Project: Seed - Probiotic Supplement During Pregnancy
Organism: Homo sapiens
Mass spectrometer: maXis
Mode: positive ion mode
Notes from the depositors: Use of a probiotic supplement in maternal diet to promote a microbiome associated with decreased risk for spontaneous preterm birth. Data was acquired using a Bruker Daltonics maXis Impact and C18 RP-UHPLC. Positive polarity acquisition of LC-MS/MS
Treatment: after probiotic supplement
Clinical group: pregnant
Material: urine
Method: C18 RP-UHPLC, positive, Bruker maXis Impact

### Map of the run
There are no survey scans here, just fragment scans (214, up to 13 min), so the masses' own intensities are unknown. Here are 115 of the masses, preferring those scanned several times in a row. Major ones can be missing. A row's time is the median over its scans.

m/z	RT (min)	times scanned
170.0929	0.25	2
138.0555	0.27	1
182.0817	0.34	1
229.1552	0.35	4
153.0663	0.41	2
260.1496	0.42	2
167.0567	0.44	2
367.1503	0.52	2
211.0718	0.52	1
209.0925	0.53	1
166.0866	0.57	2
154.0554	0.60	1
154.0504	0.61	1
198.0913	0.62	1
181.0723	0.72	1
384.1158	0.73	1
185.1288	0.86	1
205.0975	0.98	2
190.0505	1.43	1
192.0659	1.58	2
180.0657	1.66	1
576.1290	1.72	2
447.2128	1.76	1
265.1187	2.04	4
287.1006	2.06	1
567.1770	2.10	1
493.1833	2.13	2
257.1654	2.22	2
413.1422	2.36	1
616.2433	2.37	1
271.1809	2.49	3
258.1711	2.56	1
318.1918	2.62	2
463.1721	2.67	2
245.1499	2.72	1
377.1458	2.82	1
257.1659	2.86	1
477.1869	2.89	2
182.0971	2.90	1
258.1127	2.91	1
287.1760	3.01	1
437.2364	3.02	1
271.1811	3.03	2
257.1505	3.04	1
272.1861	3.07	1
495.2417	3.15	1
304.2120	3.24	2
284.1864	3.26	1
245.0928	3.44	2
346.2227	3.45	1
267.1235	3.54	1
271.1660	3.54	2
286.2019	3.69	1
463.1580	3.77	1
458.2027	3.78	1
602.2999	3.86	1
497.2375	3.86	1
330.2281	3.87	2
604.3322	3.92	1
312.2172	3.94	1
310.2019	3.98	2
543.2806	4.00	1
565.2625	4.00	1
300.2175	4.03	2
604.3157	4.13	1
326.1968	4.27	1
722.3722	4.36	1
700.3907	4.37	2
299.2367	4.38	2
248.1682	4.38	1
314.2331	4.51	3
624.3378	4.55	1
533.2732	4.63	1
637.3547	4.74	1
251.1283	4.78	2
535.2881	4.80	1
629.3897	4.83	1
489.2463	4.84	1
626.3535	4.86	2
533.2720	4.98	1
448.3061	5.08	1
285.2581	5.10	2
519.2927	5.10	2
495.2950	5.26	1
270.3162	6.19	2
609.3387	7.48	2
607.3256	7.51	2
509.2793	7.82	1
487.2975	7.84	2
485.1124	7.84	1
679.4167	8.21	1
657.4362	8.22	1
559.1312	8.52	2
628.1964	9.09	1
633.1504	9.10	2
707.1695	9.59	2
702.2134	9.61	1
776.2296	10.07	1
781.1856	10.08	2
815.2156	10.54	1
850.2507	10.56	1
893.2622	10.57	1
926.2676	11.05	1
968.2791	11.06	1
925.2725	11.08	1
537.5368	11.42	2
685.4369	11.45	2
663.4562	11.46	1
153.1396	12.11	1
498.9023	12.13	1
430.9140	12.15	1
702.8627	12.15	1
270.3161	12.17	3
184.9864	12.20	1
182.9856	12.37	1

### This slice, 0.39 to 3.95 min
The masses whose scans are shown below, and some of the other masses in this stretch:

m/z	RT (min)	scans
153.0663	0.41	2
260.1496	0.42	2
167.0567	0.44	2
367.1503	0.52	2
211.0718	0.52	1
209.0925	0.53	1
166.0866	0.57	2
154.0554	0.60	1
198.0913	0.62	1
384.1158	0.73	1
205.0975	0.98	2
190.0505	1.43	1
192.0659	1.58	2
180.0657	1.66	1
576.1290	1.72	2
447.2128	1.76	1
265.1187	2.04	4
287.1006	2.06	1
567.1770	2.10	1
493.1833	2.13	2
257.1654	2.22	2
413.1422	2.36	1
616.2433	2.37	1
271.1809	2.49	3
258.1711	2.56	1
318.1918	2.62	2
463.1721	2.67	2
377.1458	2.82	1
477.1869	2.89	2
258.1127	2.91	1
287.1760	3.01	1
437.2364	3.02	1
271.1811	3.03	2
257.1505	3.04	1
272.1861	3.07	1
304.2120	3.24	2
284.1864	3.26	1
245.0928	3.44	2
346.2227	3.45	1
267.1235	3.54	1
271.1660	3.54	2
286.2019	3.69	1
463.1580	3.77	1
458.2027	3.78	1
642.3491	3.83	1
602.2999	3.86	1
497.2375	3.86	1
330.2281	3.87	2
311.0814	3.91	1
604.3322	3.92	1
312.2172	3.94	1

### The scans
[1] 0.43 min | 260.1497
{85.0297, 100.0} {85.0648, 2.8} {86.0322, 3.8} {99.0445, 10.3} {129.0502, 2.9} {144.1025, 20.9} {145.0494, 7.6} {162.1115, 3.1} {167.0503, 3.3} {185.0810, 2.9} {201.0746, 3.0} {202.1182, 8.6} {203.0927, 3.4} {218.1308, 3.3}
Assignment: [M+H]+ of CAR 5:1;O, C12H21NO5 (rule-based lipid annotation). Only the carbons, unsaturation and extra oxygens of the chain are known.

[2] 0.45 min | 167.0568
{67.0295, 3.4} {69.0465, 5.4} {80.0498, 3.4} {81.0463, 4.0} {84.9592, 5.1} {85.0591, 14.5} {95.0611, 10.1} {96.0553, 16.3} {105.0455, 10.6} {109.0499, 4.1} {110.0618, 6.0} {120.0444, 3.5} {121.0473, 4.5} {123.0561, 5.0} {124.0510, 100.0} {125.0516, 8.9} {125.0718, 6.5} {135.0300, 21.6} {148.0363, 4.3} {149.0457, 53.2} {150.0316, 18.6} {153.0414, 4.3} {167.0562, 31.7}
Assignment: Likely formula C6H6N4O2 ([M+H]+, ion C6H7N4O2+).
Structure candidates for C6H6N4O2 [M+H]+, most likely first:
- 0.12 7-methylxanthine, Cn1cnc2nc(O)nc(O)c21
- 0.05 Cn1c(O)nc(O)c2ncnc1-2 (in silico)
- 0.83 something else

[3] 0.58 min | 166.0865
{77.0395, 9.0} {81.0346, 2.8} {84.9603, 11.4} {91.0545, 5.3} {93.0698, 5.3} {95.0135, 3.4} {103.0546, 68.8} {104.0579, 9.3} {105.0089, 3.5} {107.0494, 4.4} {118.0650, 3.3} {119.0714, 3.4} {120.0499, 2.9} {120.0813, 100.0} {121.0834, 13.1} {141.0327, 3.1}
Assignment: Best structure, with high confidence: Phenylalanine, NC(Cc1ccccc1)C(=O)O (C9H11NO2, [M+H]+).
Structure candidates for C9H11NO2 [M+H]+, most likely first:
- 0.91 Phenylalanine, NC(Cc1ccccc1)C(=O)O
- 0.09 something else

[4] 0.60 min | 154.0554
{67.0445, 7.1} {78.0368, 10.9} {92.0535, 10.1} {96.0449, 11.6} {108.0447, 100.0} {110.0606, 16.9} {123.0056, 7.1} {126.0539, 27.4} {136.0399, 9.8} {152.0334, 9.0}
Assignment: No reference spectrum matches. No formula scored well.

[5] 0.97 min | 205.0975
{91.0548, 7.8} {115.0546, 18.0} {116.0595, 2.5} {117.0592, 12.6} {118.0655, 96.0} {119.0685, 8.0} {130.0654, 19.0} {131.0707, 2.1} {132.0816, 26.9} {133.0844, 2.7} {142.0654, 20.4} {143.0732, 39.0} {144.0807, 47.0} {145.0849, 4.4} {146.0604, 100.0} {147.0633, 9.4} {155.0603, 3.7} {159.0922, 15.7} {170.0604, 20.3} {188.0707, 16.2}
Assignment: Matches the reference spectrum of Tryptophan. Formula C11H12N2O2, ion [M+H]+, structure NC(Cc1c[nH]c2ccccc12)C(=O)O. Regioisomers cannot be ruled out by MS2.

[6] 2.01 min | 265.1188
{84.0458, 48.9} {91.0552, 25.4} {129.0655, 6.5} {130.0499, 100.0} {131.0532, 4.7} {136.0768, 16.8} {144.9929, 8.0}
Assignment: Putatively Phenylacetylglutamine (C13H16N2O4, [M+H]+): NC(=O)CCC(NC(=O)Cc1ccccc1)C(=O)O Isomers are not excluded.

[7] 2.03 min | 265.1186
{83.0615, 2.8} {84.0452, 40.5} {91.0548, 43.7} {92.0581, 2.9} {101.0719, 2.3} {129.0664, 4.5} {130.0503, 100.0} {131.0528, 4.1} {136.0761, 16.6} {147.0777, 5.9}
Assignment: Putatively Phenylacetylglutamine (C13H16N2O4, [M+H]+): NC(=O)CCC(NC(=O)Cc1ccccc1)C(=O)O

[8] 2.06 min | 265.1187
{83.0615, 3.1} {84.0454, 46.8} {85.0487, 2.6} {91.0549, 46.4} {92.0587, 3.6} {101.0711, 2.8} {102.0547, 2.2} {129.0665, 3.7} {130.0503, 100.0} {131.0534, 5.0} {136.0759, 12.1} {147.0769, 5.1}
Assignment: Neutral formula C13H16N2O4 ([M+H]+); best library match Phenylacetylglutamine, SMILES NC(=O)CCC(NC(=O)Cc1ccccc1)C(=O)O.

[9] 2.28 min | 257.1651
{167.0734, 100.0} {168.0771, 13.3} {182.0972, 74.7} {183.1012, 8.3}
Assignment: Likely formula C16H20N2O ([M+H]+, ion C16H21N2O+).
Structure candidates for C16H20N2O [M+H]+, most likely first:
- 0.24 N-methyl-2-(1-phenyl-1-pyridin-2-ylethoxy)ethanamine, CNCCOC(C)(c1ccccc1)c1ccccn1
- 0.76 something else

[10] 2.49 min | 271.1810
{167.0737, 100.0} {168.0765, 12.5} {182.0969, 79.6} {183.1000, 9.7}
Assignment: Level 2: Doxylamine | C17H22N2O | [M+H]+ | c1cccc(C(C)(OCCN(C)C)c2ccccn2)c1 Isomers are not excluded.

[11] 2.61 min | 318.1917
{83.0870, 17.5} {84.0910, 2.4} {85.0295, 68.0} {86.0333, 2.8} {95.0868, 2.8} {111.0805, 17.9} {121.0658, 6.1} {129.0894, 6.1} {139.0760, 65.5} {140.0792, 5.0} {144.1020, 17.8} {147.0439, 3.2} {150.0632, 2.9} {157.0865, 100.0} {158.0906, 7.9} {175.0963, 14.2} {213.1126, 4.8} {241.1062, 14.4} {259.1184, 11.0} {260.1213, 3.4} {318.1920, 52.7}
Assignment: acylcarnitine; CAR 8:1;O2; C15H27NO6; [M+H]+. The places of the oxygens and of any double bond are not determined.

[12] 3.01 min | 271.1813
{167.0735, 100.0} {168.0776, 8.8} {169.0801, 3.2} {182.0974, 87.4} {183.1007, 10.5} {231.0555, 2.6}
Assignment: Best structure, with high confidence: Doxylamine, CN(C)CCOC(C)(c1ccccc1)c1ccccn1 (C17H22N2O, [M+H]+).
Structure candidates for C17H22N2O [M+H]+, most likely first:
- 0.91 Doxylamine, CN(C)CCOC(C)(c1ccccc1)c1ccccn1
- 0.09 something else

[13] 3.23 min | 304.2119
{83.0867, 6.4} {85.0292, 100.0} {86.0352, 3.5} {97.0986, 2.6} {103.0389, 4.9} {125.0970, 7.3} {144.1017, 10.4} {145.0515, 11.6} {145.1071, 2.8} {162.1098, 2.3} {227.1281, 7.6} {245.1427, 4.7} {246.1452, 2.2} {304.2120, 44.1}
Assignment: Level 3: CAR 8:0;O | C15H29NO5 | [M+H]+. The places of the oxygens and of any double bond are not determined.

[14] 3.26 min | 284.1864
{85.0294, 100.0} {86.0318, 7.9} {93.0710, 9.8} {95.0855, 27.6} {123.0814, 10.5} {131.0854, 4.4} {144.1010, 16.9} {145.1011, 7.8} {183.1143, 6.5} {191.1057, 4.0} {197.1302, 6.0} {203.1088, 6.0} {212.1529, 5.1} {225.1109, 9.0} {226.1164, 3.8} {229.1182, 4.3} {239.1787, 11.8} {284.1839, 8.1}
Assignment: Ion formula C15H26NO4+; adduct and structure open. A better scan would help confirm this.

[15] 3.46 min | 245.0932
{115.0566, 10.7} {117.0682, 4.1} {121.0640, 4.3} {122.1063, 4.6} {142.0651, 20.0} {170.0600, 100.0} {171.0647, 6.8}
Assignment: Likely formula C13H12N2O3 ([M+H]+, ion C13H13N2O3+). Likely class: Carboxylic acids and derivatives.

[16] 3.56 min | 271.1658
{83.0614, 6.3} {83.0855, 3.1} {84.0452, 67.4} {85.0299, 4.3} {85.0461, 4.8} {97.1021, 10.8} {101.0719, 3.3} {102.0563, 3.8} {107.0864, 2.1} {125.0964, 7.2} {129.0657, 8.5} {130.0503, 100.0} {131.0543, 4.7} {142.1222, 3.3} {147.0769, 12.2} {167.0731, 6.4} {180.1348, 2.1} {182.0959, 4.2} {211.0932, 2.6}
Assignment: Likely formula C13H22N2O4 ([M+H]+, ion C13H23N2O4+).

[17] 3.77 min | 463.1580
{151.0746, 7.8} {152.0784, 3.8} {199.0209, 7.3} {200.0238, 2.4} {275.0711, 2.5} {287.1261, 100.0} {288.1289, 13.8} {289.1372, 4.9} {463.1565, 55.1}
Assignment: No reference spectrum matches. No formula scored well. Losses from the precursor: C6H8O6 to 287.1261.

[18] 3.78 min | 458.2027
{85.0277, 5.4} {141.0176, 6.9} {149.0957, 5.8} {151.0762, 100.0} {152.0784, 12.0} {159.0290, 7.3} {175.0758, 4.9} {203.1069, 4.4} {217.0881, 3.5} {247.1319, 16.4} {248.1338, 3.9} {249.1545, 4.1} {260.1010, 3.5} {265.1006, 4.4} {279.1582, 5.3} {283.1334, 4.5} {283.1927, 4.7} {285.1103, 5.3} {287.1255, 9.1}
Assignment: Likely formula C21H28O10 ([M+NH4]+, ion C21H32NO10+). A better scan would help confirm this.
Structure candidates for C21H28O10 [M+NH4]+, most likely first:
- 0.16 gamma-CEHC glucuronide, Cc1c(OC2OC(C(=O)O)C(O)C(O)C2O)cc2c(c1C)OC(C)(CCC(=O)O)CC2
- 0.84 something else

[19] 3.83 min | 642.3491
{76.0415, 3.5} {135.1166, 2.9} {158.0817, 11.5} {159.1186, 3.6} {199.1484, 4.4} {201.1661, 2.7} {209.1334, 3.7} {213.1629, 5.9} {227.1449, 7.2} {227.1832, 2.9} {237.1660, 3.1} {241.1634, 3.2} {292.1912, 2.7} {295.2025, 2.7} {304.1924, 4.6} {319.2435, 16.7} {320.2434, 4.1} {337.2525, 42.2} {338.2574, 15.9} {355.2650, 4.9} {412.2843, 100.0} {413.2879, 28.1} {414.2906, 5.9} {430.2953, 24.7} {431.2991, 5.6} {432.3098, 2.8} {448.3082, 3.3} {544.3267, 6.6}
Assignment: Tentatively CC(CCC(=O)NCC(=O)O)C1CCC2C3C(O)CC4CC(OC5OC(C(=O)O)C(O)C(O)C5O)CCC4(C)C3CC(O)C12C or a related isomer (C32H51NO12, [M+H]+).
Structure candidates for C32H51NO12 [M+H]+, most likely first:
- 0.41 CC(CCC(=O)NCC(=O)O)C1CCC2C3C(O)CC4CC(OC5OC(C(=O)O)C(O)C(O)C5O)CCC4(C)C3CC(O)C12C
- 0.04 CC(CCC(=O)NCC(=O)O)C1CCC2C3C(O)CC4CC(O)CCC4(C)C3CC(OC3OC(C(=O)O)C(O)C(O)C3O)C12C (in silico)
- 0.04 CC(CCC(=O)NCC(=O)O)C1CCC2C3CCC4CC(OC5OC(C(=O)O)C(O)C(O)C5O)CC(O)C4(C)C3CC(O)C12C
- 0.51 something else

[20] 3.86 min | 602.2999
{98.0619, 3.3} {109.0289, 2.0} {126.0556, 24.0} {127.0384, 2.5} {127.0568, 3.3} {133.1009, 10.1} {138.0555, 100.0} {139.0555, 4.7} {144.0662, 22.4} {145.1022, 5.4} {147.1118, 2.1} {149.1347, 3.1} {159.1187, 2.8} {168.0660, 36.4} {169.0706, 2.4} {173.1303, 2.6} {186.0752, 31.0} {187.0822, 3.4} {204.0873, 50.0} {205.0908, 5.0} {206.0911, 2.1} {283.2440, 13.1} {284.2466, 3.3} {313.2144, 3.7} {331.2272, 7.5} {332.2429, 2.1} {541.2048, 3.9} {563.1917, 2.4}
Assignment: Best ion formula, uncertain: C29H48NO10S+.

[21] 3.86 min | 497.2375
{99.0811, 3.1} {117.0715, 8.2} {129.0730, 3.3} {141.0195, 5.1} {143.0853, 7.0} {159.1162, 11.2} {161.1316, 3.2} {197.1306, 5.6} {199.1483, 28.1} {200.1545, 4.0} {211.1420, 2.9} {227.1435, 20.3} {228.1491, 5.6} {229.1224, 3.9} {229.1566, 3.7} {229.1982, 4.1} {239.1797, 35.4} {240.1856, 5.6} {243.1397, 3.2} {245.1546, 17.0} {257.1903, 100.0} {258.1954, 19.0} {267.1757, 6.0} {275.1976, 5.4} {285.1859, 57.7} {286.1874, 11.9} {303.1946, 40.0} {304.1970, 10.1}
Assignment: Likely formula C25H36O10 ([M+H]+, ion C25H37O10+).

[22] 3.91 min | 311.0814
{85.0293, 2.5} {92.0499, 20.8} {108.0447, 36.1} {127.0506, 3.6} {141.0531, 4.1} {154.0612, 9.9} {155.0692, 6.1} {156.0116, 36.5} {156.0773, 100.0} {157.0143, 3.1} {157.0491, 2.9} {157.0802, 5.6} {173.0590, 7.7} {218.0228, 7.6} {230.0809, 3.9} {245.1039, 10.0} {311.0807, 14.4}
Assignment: Likely Sulfadimethoxine, COc1cc(NS(=O)(=O)c2ccc(N)cc2)nc(OC)n1 (C12H14N4O4S, [M+H]+).
Structure candidates for C12H14N4O4S [M+H]+, most likely first:
- 0.79 Sulfadimethoxine, COc1cc(NS(=O)(=O)c2ccc(N)cc2)nc(OC)n1
- 0.09 sulphamoprine, COc1cc(OC)nc(NS(=O)(=O)c2ccc(N)cc2)n1
- 0.05 Sulfadoxine, COc1ncnc(NS(=O)(=O)c2ccc(N)cc2)c1OC
- 0.07 something else

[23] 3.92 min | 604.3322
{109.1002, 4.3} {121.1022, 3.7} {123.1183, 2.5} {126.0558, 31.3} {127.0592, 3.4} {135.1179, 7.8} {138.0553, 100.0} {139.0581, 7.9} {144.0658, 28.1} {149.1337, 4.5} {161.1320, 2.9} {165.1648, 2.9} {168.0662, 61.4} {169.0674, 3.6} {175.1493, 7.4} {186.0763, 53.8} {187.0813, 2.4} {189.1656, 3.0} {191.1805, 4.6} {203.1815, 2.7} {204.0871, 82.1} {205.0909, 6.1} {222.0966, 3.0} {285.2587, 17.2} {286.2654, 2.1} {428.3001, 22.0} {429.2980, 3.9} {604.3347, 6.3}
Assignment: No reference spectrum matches. No formula scored well. Losses from the precursor: C6H8O6 to 428.3001. By mass alone: 168.0662 C8H10NO3+, 144.0658 C6H10NO3+, 138.0553 C7H8NO2+, 135.1179 C10H15+, 126.0558 C6H8NO2+.

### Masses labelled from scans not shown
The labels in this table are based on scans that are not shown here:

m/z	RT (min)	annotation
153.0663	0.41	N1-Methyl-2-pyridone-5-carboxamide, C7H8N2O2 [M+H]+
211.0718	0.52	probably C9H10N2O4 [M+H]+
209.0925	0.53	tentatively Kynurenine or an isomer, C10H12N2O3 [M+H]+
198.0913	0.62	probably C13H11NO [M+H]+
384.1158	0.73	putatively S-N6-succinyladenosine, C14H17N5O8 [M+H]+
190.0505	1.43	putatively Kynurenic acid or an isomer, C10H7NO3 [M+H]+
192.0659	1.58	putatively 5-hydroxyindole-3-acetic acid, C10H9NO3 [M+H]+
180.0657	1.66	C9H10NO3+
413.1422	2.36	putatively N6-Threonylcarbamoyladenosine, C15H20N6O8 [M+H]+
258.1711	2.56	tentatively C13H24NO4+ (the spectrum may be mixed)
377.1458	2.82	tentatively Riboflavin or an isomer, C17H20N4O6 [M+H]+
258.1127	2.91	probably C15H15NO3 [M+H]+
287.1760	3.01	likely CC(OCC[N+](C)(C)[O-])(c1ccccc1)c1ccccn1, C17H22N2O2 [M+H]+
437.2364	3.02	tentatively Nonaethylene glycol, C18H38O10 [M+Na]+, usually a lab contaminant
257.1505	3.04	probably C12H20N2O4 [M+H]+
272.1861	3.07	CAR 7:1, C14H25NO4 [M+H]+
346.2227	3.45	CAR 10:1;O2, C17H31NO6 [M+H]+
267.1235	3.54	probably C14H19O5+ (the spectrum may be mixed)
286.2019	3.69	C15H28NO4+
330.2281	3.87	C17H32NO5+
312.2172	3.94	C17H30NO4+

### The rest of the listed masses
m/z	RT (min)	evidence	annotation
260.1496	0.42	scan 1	CAR 5:1;O, C12H21NO5 [M+H]+
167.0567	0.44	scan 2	probably C6H6N4O2 [M+H]+
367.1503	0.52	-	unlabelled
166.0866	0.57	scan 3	Phenylalanine, C9H11NO2 [M+H]+
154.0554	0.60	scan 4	unlabelled
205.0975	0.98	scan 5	putatively Tryptophan, C11H12N2O2 [M+H]+
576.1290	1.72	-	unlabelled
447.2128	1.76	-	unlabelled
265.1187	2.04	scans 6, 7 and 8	putatively Phenylacetylglutamine, C13H16N2O4 [M+H]+
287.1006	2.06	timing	probably [M+Na]+ of the molecule that gives 265.1187 (putatively Phenylacetylglutamine)
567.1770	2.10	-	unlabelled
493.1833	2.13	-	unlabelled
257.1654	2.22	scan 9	probably C16H20N2O [M+H]+
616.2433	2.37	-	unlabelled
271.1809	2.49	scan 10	putatively Doxylamine, C17H22N2O [M+H]+
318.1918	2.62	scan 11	CAR 8:1;O2, C15H27NO6 [M+H]+
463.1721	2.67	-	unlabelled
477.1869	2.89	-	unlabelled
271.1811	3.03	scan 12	Doxylamine, C17H22N2O [M+H]+
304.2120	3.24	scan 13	CAR 8:0;O, C15H29NO5 [M+H]+
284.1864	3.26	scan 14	probably C15H26NO4+
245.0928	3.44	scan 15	probably C13H12N2O3 [M+H]+
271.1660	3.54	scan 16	probably C13H22N2O4 [M+H]+
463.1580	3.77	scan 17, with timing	probably [M+Na]+ of the molecule that gives 458.2027 (C21H28O10)
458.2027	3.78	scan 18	probably C21H28O10 [M+NH4]+
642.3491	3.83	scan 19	tentatively CC(CCC(=O)NCC(=O)O)C1CCC2C3C(O)CC4CC(OC5OC(C(=O)O)C(O)C(O)C5O)CCC4(C)C3CC(O)C12C or an isomer, C32H51NO12 [M+H]+
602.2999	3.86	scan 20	tentatively C29H48NO10S+
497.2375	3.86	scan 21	probably C25H36O10 [M+H]+
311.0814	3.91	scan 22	likely Sulfadimethoxine, C12H14N4O4S [M+H]+, often an added standard
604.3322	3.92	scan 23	unlabelled

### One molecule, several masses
- At 2.04 min, 2 masses probably come from one molecule, putatively Phenylacetylglutamine (C13H16N2O4): 265.1187 [M+H]+ and 287.1006 [M+Na]+.
- At 3.78 min, 2 masses probably come from one molecule, C21H28O10: 458.2027 [M+NH4]+ and 463.1580 [M+Na]+.